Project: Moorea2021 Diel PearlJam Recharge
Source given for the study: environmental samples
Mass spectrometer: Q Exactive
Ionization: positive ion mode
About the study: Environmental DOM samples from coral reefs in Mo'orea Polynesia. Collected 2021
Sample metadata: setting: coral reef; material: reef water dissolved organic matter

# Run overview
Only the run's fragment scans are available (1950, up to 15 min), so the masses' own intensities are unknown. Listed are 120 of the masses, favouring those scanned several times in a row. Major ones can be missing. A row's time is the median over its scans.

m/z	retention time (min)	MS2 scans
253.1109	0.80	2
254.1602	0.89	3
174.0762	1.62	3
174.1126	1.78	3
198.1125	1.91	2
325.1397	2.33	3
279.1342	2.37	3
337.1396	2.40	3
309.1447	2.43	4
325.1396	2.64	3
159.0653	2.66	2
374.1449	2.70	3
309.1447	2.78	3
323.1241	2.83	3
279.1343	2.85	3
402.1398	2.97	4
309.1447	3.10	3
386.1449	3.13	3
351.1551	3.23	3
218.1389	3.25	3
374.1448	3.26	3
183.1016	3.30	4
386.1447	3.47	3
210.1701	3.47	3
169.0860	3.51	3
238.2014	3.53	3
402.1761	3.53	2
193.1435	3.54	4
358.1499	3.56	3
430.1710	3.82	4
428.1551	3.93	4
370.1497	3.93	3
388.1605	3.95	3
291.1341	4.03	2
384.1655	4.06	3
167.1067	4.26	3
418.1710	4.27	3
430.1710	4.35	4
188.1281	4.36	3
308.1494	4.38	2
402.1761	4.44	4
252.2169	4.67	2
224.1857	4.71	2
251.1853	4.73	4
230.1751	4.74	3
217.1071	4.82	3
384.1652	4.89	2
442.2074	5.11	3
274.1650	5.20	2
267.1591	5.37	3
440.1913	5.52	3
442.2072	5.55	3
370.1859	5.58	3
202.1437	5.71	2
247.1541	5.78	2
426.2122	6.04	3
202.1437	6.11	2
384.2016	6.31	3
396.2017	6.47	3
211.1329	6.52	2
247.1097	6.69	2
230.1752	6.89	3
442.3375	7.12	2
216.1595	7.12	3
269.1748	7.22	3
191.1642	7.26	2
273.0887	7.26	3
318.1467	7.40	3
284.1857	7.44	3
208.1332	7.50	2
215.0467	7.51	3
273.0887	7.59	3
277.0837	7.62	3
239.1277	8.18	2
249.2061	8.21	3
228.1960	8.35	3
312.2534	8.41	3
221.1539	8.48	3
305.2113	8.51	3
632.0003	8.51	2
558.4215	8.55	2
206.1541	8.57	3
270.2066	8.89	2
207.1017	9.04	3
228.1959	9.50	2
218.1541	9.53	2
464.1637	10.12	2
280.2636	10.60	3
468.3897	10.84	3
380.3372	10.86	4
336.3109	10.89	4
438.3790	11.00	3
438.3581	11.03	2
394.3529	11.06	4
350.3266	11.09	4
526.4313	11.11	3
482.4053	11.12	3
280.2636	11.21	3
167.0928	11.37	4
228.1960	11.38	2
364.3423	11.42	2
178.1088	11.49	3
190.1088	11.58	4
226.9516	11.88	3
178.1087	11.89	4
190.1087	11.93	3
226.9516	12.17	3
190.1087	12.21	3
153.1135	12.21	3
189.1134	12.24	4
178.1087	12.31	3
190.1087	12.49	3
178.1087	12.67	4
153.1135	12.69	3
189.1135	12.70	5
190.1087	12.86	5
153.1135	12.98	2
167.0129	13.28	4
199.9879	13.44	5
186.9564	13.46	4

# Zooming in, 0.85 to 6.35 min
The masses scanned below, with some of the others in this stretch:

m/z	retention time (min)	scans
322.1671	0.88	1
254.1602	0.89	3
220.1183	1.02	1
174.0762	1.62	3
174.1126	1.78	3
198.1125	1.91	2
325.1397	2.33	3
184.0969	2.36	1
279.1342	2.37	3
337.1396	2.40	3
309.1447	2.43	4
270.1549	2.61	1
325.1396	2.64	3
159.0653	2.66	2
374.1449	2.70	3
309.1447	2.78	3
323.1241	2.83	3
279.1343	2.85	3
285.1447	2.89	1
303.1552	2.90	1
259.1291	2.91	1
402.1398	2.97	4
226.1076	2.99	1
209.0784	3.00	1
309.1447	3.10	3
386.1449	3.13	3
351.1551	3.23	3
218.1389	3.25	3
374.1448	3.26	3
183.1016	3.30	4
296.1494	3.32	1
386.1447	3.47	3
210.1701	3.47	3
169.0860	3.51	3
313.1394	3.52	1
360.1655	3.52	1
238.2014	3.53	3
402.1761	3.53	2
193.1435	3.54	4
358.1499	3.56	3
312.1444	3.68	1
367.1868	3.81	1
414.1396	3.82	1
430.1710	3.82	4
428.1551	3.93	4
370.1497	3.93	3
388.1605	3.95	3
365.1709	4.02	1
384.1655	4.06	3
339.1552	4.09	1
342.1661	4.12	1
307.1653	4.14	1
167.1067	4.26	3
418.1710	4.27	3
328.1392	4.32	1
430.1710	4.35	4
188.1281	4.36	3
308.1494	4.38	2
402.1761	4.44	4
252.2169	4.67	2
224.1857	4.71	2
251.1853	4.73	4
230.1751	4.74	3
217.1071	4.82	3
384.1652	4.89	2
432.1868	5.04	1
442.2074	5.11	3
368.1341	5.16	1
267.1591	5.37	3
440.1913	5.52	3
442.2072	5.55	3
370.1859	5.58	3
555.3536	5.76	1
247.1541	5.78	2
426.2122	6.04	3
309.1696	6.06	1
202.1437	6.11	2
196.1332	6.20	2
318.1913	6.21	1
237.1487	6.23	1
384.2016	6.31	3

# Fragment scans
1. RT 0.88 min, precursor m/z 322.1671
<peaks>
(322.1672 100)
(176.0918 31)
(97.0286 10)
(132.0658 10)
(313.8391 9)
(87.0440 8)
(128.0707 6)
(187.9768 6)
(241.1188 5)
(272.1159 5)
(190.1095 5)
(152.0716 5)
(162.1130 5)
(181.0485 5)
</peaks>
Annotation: Low-mass fragments fit 162.1130 C7H16NO3+, 132.0658 C5H10NO3+, 128.0707 C6H10NO2+, 97.0286 C5H5O2+, 87.0440 C4H7O2+.

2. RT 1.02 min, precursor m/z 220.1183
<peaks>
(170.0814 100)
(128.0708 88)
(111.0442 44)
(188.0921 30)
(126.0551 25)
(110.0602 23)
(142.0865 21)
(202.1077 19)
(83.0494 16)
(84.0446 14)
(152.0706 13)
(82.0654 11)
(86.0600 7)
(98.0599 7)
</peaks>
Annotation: Likely formula C9H17NO5 ([M+H]+, ion C9H18NO5+). Confidence 0.99. Class: Organooxygen compounds.
Peak assignments:
- m/z 82.0654 C5H8N+
- m/z 83.0494 C5H7O+
- m/z 84.0446 C4H6NO+
- m/z 86.0600 C4H8NO+
- m/z 98.0599 C5H8NO+
- m/z 110.0602 C6H8NO+
- m/z 111.0442 C6H7O2+
- m/z 126.0551 C6H8NO2+
- m/z 128.0708 C6H10NO2+
- m/z 142.0865 C7H12NO2+
- m/z 152.0706 C8H10NO2+
- m/z 170.0814 C8H12NO3+
- m/z 188.0921 C8H14NO4+
- m/z 202.1077 C9H16NO4+

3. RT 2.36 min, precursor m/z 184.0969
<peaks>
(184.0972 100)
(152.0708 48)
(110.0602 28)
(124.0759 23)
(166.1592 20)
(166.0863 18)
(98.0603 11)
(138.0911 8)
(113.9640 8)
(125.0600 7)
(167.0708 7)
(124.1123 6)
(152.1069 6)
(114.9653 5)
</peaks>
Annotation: Composition C9H14NO3+; not identified further. Confidence 1.00.
Peak assignments:
- m/z 98.0603 C5H8NO+
- m/z 110.0602 C6H8NO+
- m/z 124.0759 C7H10NO+
- m/z 125.0600 C7H9O2+
- m/z 138.0911 C8H12NO+
- m/z 152.0708 C8H10NO2+
- m/z 166.0863 C9H12NO2+
- m/z 167.0708 C9H11O3+
- m/z 184.0972 precursor

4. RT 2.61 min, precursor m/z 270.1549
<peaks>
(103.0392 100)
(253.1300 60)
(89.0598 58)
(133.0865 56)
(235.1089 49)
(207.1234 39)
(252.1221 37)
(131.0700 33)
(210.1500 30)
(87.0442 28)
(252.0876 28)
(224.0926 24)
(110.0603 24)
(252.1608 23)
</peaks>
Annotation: Tentative composition C10H24NO7+. Confidence 0.78.
Peak assignments:
- m/z 87.0442 C4H7O2+
- m/z 89.0598 C4H9O2+
- m/z 103.0392 C4H7O3+
- m/z 110.0603 C6H8NO+
- m/z 131.0700 C6H11O3+
- m/z 133.0865 C6H13O3+
- m/z 207.1234 C9H19O5+

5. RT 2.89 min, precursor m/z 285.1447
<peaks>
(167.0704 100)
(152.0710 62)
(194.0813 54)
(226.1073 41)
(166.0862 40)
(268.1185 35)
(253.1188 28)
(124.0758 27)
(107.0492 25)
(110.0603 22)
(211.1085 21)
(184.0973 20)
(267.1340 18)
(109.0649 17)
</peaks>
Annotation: Composition C13H21N2O5+; not identified further. Confidence 0.99.
Peak assignments:
- m/z 107.0492 C7H7O+
- m/z 109.0649 C7H9O+
- m/z 110.0603 C6H8NO+
- m/z 124.0758 C7H10NO+
- m/z 152.0710 C8H10NO2+
- m/z 166.0862 C9H12NO2+
- m/z 167.0704 C9H11O3+
- m/z 184.0973 C9H14NO3+
- m/z 194.0813 C10H12NO3+
- m/z 211.1085 C10H15N2O3+
- m/z 226.1073 C11H16NO4+
- m/z 253.1188 C12H17N2O4+
- m/z 267.1340 C13H19N2O4+
- m/z 268.1185 C13H18NO5+

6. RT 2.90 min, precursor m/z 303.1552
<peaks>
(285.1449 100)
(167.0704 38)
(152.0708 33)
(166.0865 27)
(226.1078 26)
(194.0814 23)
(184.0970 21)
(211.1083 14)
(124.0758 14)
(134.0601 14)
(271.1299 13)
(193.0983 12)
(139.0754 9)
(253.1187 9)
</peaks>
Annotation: Likely formula C13H22N2O6 ([M+H]+, ion C13H23N2O6+). Confidence 0.84.
Peak assignments:
- m/z 124.0758 C7H10NO+
- m/z 134.0601 C8H8NO+
- m/z 139.0754 C8H11O2+
- m/z 152.0708 C8H10NO2+
- m/z 166.0865 C9H12NO2+
- m/z 167.0704 C9H11O3+
- m/z 184.0970 C9H14NO3+
- m/z 193.0983 C10H13N2O2+
- m/z 194.0814 C10H12NO3+
- m/z 211.1083 C10H15N2O3+
- m/z 226.1078 C11H16NO4+
- m/z 253.1187 C12H17N2O4+
- m/z 271.1299 C12H19N2O5+
- m/z 285.1449 C13H21N2O5+

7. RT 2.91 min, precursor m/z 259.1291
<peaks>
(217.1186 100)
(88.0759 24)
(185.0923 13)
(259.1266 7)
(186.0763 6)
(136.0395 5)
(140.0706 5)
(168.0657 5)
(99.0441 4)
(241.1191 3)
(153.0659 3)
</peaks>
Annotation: Likely formula C11H18N2O5 ([M+H]+, ion C11H19N2O5+). Confidence 0.91.
Peak assignments:
- m/z 88.0759 C4H10NO+
- m/z 99.0441 C5H7O2+
- m/z 136.0395 C7H6NO2+
- m/z 140.0706 C7H10NO2+
- m/z 168.0657 C8H10NO3+
- m/z 185.0923 C8H13N2O3+
- m/z 186.0763 C8H12NO4+
- m/z 217.1186 C9H17N2O4+
- m/z 259.1266 precursor

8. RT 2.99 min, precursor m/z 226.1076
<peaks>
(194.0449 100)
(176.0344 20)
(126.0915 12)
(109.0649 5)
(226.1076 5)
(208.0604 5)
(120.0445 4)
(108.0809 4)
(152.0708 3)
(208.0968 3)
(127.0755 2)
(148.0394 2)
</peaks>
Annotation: Composition C11H16NO4+; not identified further. This scan alone may not settle the call.

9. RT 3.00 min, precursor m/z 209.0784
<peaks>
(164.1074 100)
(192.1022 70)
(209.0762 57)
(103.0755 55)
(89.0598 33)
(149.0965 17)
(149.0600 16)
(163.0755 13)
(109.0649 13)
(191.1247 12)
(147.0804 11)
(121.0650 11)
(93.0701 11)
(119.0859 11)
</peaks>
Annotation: Low-mass fragments fit 109.0649 C7H9O+, 103.0755 C5H11O2+, 93.0701 C7H9+, 89.0598 C4H9O2+. Often a marker: 89.0598 (polyethylene glycol unit); isomers are possible.

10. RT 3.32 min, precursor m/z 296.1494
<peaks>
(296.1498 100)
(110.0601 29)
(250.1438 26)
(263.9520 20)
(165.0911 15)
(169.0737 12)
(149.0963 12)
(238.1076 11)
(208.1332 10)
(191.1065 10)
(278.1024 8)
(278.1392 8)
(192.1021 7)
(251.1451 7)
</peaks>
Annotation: Composition C15H22NO5+; not identified further. Confidence 0.99.
Peak assignments:
- m/z 110.0601 C6H8NO+
- m/z 149.0963 C10H13O+
- m/z 165.0911 C10H13O2+
- m/z 169.0737 C8H11NO3+•
- m/z 191.1065 C12H15O2+
- m/z 192.1021 C11H14NO2+
- m/z 208.1332 C12H18NO2+
- m/z 238.1076 C12H16NO4+
- m/z 250.1438 C14H20NO3+
- m/z 278.1392 C15H20NO4+
- m/z 296.1498 precursor

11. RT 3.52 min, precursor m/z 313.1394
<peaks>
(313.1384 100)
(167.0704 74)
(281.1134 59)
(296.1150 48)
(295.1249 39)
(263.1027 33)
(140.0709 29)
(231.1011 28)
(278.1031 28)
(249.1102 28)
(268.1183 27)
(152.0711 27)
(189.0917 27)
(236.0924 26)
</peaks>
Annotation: Composition C14H21N2O6+; not identified further. Confidence 0.99.
Peak assignments:
- m/z 140.0709 C7H10NO2+
- m/z 152.0711 C8H10NO2+
- m/z 167.0704 C9H11O3+
- m/z 189.0917 C12H13O2+
- m/z 236.0924 C12H14NO4+
- m/z 263.1027 C13H15N2O4+
- m/z 268.1183 C13H18NO5+
- m/z 278.1031 C14H16NO5+
- m/z 281.1134 C13H17N2O5+
- m/z 313.1384 precursor

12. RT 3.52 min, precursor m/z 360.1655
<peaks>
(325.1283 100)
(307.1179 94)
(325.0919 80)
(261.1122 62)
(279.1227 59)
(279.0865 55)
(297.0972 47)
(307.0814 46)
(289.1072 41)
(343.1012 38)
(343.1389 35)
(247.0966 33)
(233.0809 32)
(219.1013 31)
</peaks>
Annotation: Likely formula C16H22O8 ([M+NH4]+, ion C16H26NO8+). Confidence 0.99.
Peak assignments:
- m/z 219.1013 C13H15O3+
- m/z 233.0809 C13H13O4+
- m/z 247.0966 C14H15O4+
- m/z 261.1122 C15H17O4+
- m/z 279.0865 C14H15O6+
- m/z 279.1227 C15H19O5+
- m/z 289.1072 C16H17O5+
- m/z 297.0972 C14H17O7+
- m/z 307.1179 C16H19O6+
- m/z 325.1283 C16H21O7+
- m/z 343.1389 C16H23O8+

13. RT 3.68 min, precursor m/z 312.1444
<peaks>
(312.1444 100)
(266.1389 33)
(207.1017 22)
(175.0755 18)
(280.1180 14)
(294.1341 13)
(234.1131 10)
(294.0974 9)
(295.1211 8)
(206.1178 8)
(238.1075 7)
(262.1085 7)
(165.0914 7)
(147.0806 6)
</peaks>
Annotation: Likely formula C15H21NO6 ([M+H]+, ion C15H22NO6+). Confidence 0.89.
Ranked candidates for C15H21NO6 [M+H]+:
- Domoic acid, CC(=CC=CC(C)C(=O)O)C1CNC(C(=O)O)C1CC(=O)O: 0.21
- none of these: 0.79
Peak assignments:
- m/z 147.0806 C10H11O+
- m/z 165.0914 C10H13O2+
- m/z 175.0755 C11H11O2+
- m/z 206.1178 C12H16NO2+
- m/z 207.1017 C12H15O3+
- m/z 234.1131 C13H16NO3+
- m/z 238.1075 C12H16NO4+
- m/z 262.1085 C14H16NO4+
- m/z 266.1389 C14H20NO4+
- m/z 280.1180 C14H18NO5+
- m/z 294.1341 C15H20NO5+
- m/z 312.1444 precursor

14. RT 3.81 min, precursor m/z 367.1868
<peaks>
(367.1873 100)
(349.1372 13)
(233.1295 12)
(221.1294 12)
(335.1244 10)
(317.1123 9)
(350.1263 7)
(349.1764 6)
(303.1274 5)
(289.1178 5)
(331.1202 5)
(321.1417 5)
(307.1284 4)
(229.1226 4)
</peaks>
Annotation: Tentative composition C18H27N2O6+. This scan alone may not settle the call. Confidence 0.80.
Peak assignments:
- m/z 221.1294 C12H17N2O2+
- m/z 229.1226 C15H17O2+
- m/z 233.1295 C13H17N2O2+
- m/z 289.1178 C15H17N2O4+
- m/z 307.1284 C15H19N2O5+
- m/z 349.1764 C18H25N2O5+
- m/z 367.1873 precursor

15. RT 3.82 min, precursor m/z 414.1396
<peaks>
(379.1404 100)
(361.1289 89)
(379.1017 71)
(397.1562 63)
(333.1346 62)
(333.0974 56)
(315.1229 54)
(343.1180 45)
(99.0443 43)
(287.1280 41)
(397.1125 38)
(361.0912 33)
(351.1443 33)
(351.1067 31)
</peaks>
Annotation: Likely formula C18H20O10 ([M+NH4]+, ion C18H24NO10+). Confidence 0.90.
Peak assignments:
- m/z 99.0443 C5H7O2+
- m/z 287.1280 C17H19O4+
- m/z 333.0974 C17H17O7+
- m/z 361.0912 C18H17O8+
- m/z 379.1017 C18H19O9+
- m/z 397.1125 C18H21O10+

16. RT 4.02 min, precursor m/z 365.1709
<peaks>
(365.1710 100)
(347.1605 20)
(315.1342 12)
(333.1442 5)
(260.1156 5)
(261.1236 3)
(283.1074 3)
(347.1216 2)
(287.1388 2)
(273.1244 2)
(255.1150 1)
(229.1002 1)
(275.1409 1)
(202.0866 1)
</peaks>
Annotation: Likely formula C18H24N2O6 ([M+H]+, ion C18H25N2O6+). Confidence 0.83.
Peak assignments:
- m/z 202.0866 C12H12NO2+
- m/z 260.1156 C14H16N2O3+•
- m/z 261.1236 C14H17N2O3+
- m/z 273.1244 C15H17N2O3+
- m/z 283.1074 C16H15N2O3+
- m/z 287.1388 C16H19N2O3+
- m/z 315.1342 C17H19N2O4+
- m/z 333.1442 C17H21N2O5+
- m/z 347.1605 C18H23N2O5+
- m/z 365.1710 precursor

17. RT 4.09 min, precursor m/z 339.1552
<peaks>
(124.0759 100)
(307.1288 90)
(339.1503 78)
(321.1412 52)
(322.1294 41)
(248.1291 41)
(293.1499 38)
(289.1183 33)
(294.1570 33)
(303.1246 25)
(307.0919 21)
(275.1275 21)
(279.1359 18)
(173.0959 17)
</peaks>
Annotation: Losses from the precursor: NH3 to 322.1294, CH4O to 307.1288, CH2O2 to 293.1499. Low-mass fragments fit 173.0959 C12H13O+, 124.0759 C7H10NO+.

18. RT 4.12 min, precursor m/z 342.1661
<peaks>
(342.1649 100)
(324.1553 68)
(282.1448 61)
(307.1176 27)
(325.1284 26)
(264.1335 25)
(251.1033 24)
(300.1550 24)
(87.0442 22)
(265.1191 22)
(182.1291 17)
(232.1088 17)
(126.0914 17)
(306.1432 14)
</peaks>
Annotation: Likely formula C15H23N3O6 ([M+H]+, ion C15H24N3O6+). Confidence 0.94. Class: Carboxylic acids and derivatives.
Peak assignments:
- m/z 87.0442 C4H7O2+
- m/z 126.0914 C7H12NO+
- m/z 182.1291 C9H16N3O+
- m/z 232.1088 C12H14N3O2+
- m/z 251.1033 C12H15N2O4+
- m/z 265.1191 C13H17N2O4+
- m/z 282.1448 C13H20N3O4+
- m/z 300.1550 C13H22N3O5+
- m/z 324.1553 C15H22N3O5+
- m/z 342.1649 precursor

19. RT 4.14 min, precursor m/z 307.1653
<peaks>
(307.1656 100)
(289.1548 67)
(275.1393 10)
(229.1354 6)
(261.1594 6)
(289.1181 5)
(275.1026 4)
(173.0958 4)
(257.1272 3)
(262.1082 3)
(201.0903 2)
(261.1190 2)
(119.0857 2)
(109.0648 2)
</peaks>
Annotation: Likely formula C16H22N2O4 ([M+H]+, ion C16H23N2O4+). Confidence 0.74.
Peak assignments:
- m/z 173.0958 C12H13O+
- m/z 261.1594 C15H21N2O2+
- m/z 275.1393 C15H19N2O3+
- m/z 289.1548 C16H21N2O3+
- m/z 307.1656 precursor

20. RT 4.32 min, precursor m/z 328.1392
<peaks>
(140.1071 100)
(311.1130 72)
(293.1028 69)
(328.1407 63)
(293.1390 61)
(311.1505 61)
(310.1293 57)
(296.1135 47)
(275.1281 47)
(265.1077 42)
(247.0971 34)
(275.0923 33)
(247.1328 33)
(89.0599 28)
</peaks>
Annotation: Composition C15H22NO7+; not identified further. Confidence 1.00.
Peak assignments:
- m/z 89.0599 C4H9O2+
- m/z 140.1071 C8H14NO+
- m/z 247.0971 C14H15O4+
- m/z 265.1077 C14H17O5+
- m/z 275.0923 C15H15O5+
- m/z 293.1028 C15H17O6+
- m/z 296.1135 C14H18NO6+
- m/z 310.1293 C15H20NO6+
- m/z 311.1130 C15H19O7+
- m/z 328.1407 precursor

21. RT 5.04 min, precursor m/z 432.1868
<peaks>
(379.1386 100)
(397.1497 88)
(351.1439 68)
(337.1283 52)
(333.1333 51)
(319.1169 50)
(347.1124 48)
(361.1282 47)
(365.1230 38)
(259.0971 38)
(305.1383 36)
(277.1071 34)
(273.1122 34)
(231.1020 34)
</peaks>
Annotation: Likely formula C19H26O10 ([M+NH4]+, ion C19H30NO10+). Confidence 0.94.
Peak assignments:
- m/z 231.1020 C14H15O3+
- m/z 273.1122 C16H17O4+
- m/z 305.1383 C17H21O5+
- m/z 333.1333 C18H21O6+
- m/z 337.1283 C17H21O7+
- m/z 347.1124 C18H19O7+
- m/z 351.1439 C18H23O7+
- m/z 361.1282 C19H21O7+
- m/z 365.1230 C18H21O8+
- m/z 379.1386 C19H23O8+
- m/z 397.1497 C19H25O9+

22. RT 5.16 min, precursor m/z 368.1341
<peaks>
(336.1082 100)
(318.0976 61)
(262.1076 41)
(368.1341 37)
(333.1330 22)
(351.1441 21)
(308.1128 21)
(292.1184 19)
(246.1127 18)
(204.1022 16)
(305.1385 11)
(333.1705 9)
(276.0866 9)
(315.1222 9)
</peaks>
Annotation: Tentative composition C17H22NO8+. Confidence 0.88.
Peak assignments:
- m/z 204.1022 C12H14NO2+
- m/z 246.1127 C14H16NO3+
- m/z 262.1076 C14H16NO4+
- m/z 276.0866 C14H14NO5+
- m/z 292.1184 C15H18NO5+
- m/z 308.1128 C15H18NO6+
- m/z 318.0976 C16H16NO6+
- m/z 336.1082 C16H18NO7+
- m/z 368.1341 precursor

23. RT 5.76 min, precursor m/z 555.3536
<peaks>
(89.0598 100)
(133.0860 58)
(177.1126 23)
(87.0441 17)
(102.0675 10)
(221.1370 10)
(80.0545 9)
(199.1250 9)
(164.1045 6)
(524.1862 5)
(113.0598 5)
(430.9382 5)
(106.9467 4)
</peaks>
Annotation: Tentative composition C30H51O9+. The call may need more than this one scan. Confidence 0.50.
Peak assignments:
- m/z 87.0441 C4H7O2+
- m/z 89.0598 C4H9O2+
- m/z 113.0598 C6H9O2+
- m/z 133.0860 C6H13O3+
- m/z 177.1126 C8H17O4+

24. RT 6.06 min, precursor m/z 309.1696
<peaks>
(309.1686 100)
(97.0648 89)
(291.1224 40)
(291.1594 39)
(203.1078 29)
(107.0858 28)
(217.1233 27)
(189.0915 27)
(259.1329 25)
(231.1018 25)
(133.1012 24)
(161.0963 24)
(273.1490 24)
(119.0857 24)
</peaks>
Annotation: Composition C17H25O5+; not identified further. Confidence 0.99.
Peak assignments:
- m/z 97.0648 C6H9O+
- m/z 107.0858 C8H11+
- m/z 119.0857 C9H11+
- m/z 133.1012 C10H13+
- m/z 161.0963 C11H13O+
- m/z 189.0915 C12H13O2+
- m/z 203.1078 C13H15O2+
- m/z 217.1233 C14H17O2+
- m/z 231.1018 C14H15O3+
- m/z 259.1329 C16H19O3+
- m/z 273.1490 C17H21O3+
- m/z 291.1594 C17H23O4+
- m/z 309.1686 precursor

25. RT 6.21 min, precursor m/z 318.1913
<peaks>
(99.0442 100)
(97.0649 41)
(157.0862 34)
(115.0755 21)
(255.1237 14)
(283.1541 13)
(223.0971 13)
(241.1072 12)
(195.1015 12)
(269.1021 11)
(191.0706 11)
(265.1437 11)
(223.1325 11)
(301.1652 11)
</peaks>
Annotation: Tentative composition C15H28NO6+. Confidence 0.78.
Peak assignments:
- m/z 97.0649 C6H9O+
- m/z 99.0442 C5H7O2+
- m/z 115.0755 C6H11O2+
- m/z 157.0862 C8H13O3+
- m/z 223.0971 C12H15O4+
- m/z 223.1325 C13H19O3+
- m/z 241.1072 C12H17O5+
- m/z 255.1237 C13H19O5+
- m/z 265.1437 C15H21O4+
- m/z 283.1541 C15H23O5+
- m/z 301.1652 C15H25O6+

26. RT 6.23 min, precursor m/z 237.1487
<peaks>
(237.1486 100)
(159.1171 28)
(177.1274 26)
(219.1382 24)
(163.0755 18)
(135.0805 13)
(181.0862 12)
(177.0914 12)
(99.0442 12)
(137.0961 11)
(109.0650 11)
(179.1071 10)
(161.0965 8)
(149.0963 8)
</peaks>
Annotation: Level 3: related to the [M+H]+ ion of parthenolide, C=C1C(=O)OC2C1CCC(C)=CCCC1(C)OC21, with -C (-12.0000 Da). So [M+H]+ of C14H20O3. The scaffold is a hypothesis.
Peak assignments:
- m/z 109.0650 C7H9O+
- m/z 135.0805 C9H11O+
- m/z 149.0963 C10H13O+
- m/z 159.1171 C12H15+
- m/z 161.0965 C11H13O+
- m/z 163.0755 C10H11O2+
- m/z 177.0914 C11H13O2+
- m/z 177.1274 C12H17O+
- m/z 179.1071 C11H15O2+
- m/z 219.1382 C14H19O2+
- m/z 237.1486 precursor

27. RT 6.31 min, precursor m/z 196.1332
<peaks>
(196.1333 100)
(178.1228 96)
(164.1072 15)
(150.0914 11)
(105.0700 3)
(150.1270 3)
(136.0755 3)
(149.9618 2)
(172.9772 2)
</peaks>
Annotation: Composition C11H18NO2+; not identified further. Confidence 1.00.
Peak assignments:
- m/z 150.0914 C9H12NO+
- m/z 164.1072 C10H14NO+
- m/z 178.1228 C11H16NO+
- m/z 196.1333 precursor

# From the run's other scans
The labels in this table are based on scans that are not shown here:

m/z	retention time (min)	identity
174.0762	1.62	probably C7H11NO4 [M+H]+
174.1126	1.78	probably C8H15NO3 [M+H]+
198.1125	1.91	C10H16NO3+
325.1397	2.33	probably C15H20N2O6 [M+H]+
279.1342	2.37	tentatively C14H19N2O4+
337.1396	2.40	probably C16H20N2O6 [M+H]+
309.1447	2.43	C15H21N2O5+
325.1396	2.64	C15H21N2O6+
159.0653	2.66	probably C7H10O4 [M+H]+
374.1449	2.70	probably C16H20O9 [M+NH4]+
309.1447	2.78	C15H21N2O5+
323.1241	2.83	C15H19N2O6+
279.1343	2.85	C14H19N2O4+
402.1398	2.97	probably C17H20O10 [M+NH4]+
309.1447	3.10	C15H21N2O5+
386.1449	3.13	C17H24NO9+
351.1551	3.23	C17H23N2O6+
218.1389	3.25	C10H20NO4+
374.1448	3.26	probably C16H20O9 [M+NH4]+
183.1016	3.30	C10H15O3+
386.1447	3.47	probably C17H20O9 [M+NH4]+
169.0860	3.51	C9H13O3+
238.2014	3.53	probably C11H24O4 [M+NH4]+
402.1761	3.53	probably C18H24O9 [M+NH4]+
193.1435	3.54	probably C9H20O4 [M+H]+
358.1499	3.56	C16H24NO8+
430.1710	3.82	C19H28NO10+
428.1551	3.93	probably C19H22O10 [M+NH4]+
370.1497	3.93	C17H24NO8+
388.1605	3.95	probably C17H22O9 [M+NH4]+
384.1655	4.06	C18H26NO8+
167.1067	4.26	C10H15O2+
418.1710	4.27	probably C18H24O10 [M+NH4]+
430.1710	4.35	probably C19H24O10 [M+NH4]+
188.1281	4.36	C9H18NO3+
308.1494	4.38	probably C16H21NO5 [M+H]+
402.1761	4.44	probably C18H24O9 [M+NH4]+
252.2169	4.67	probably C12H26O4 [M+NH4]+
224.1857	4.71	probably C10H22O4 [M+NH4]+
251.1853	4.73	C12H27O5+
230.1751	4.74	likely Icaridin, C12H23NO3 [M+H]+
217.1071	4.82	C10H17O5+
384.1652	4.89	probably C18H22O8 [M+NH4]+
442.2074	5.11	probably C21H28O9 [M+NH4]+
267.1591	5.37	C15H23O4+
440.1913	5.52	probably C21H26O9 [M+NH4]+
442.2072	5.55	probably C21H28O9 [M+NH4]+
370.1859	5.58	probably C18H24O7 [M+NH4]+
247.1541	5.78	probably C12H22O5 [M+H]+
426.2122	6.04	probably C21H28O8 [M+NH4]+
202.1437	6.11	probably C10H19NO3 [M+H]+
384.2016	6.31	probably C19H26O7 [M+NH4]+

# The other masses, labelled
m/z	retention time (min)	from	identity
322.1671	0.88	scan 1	unknown
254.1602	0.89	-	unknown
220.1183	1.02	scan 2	probably C9H17NO5 [M+H]+
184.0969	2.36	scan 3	C9H14NO3+
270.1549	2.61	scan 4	tentatively C10H24NO7+
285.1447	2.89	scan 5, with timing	probably [M+H-H2O]+ of the molecule that gives 303.1552 (C13H22N2O6)
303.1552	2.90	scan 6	probably C13H22N2O6 [M+H]+
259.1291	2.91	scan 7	probably C11H18N2O5 [M+H]+
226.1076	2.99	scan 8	probably C11H16NO4+
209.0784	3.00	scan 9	unknown
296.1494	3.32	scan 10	C15H22NO5+
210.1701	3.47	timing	probably [M+NH4]+ of the molecule that gives 193.1435 (C9H20O4)
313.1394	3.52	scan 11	C14H21N2O6+
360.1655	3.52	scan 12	probably C16H22O8 [M+NH4]+
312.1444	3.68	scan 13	probably C15H21NO6 [M+H]+
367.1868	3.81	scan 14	tentatively C18H27N2O6+
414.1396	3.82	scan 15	probably C18H20O10 [M+NH4]+
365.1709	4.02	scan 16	probably C18H24N2O6 [M+H]+
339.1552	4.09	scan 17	unknown
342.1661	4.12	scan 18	probably C15H23N3O6 [M+H]+
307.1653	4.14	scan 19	probably C16H22N2O4 [M+H]+
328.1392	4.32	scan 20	C15H22NO7+
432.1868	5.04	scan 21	probably C19H26O10 [M+NH4]+
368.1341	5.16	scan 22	tentatively C17H22NO8+
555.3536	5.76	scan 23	tentatively C30H51O9+
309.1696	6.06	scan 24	C17H25O5+
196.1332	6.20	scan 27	C11H18NO2+
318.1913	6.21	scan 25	tentatively C15H28NO6+
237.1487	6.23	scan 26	probably C14H20O3 [M+H]+

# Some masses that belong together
- At 2.90 min, 2 masses probably come from one molecule, C13H22N2O6: 303.1552 [M+H]+ and 285.1447 [M+H-H2O]+.
- At 3.54 min, 2 masses probably come from one molecule, C9H20O4: 193.1435 [M+H]+ and 210.1701 [M+NH4]+.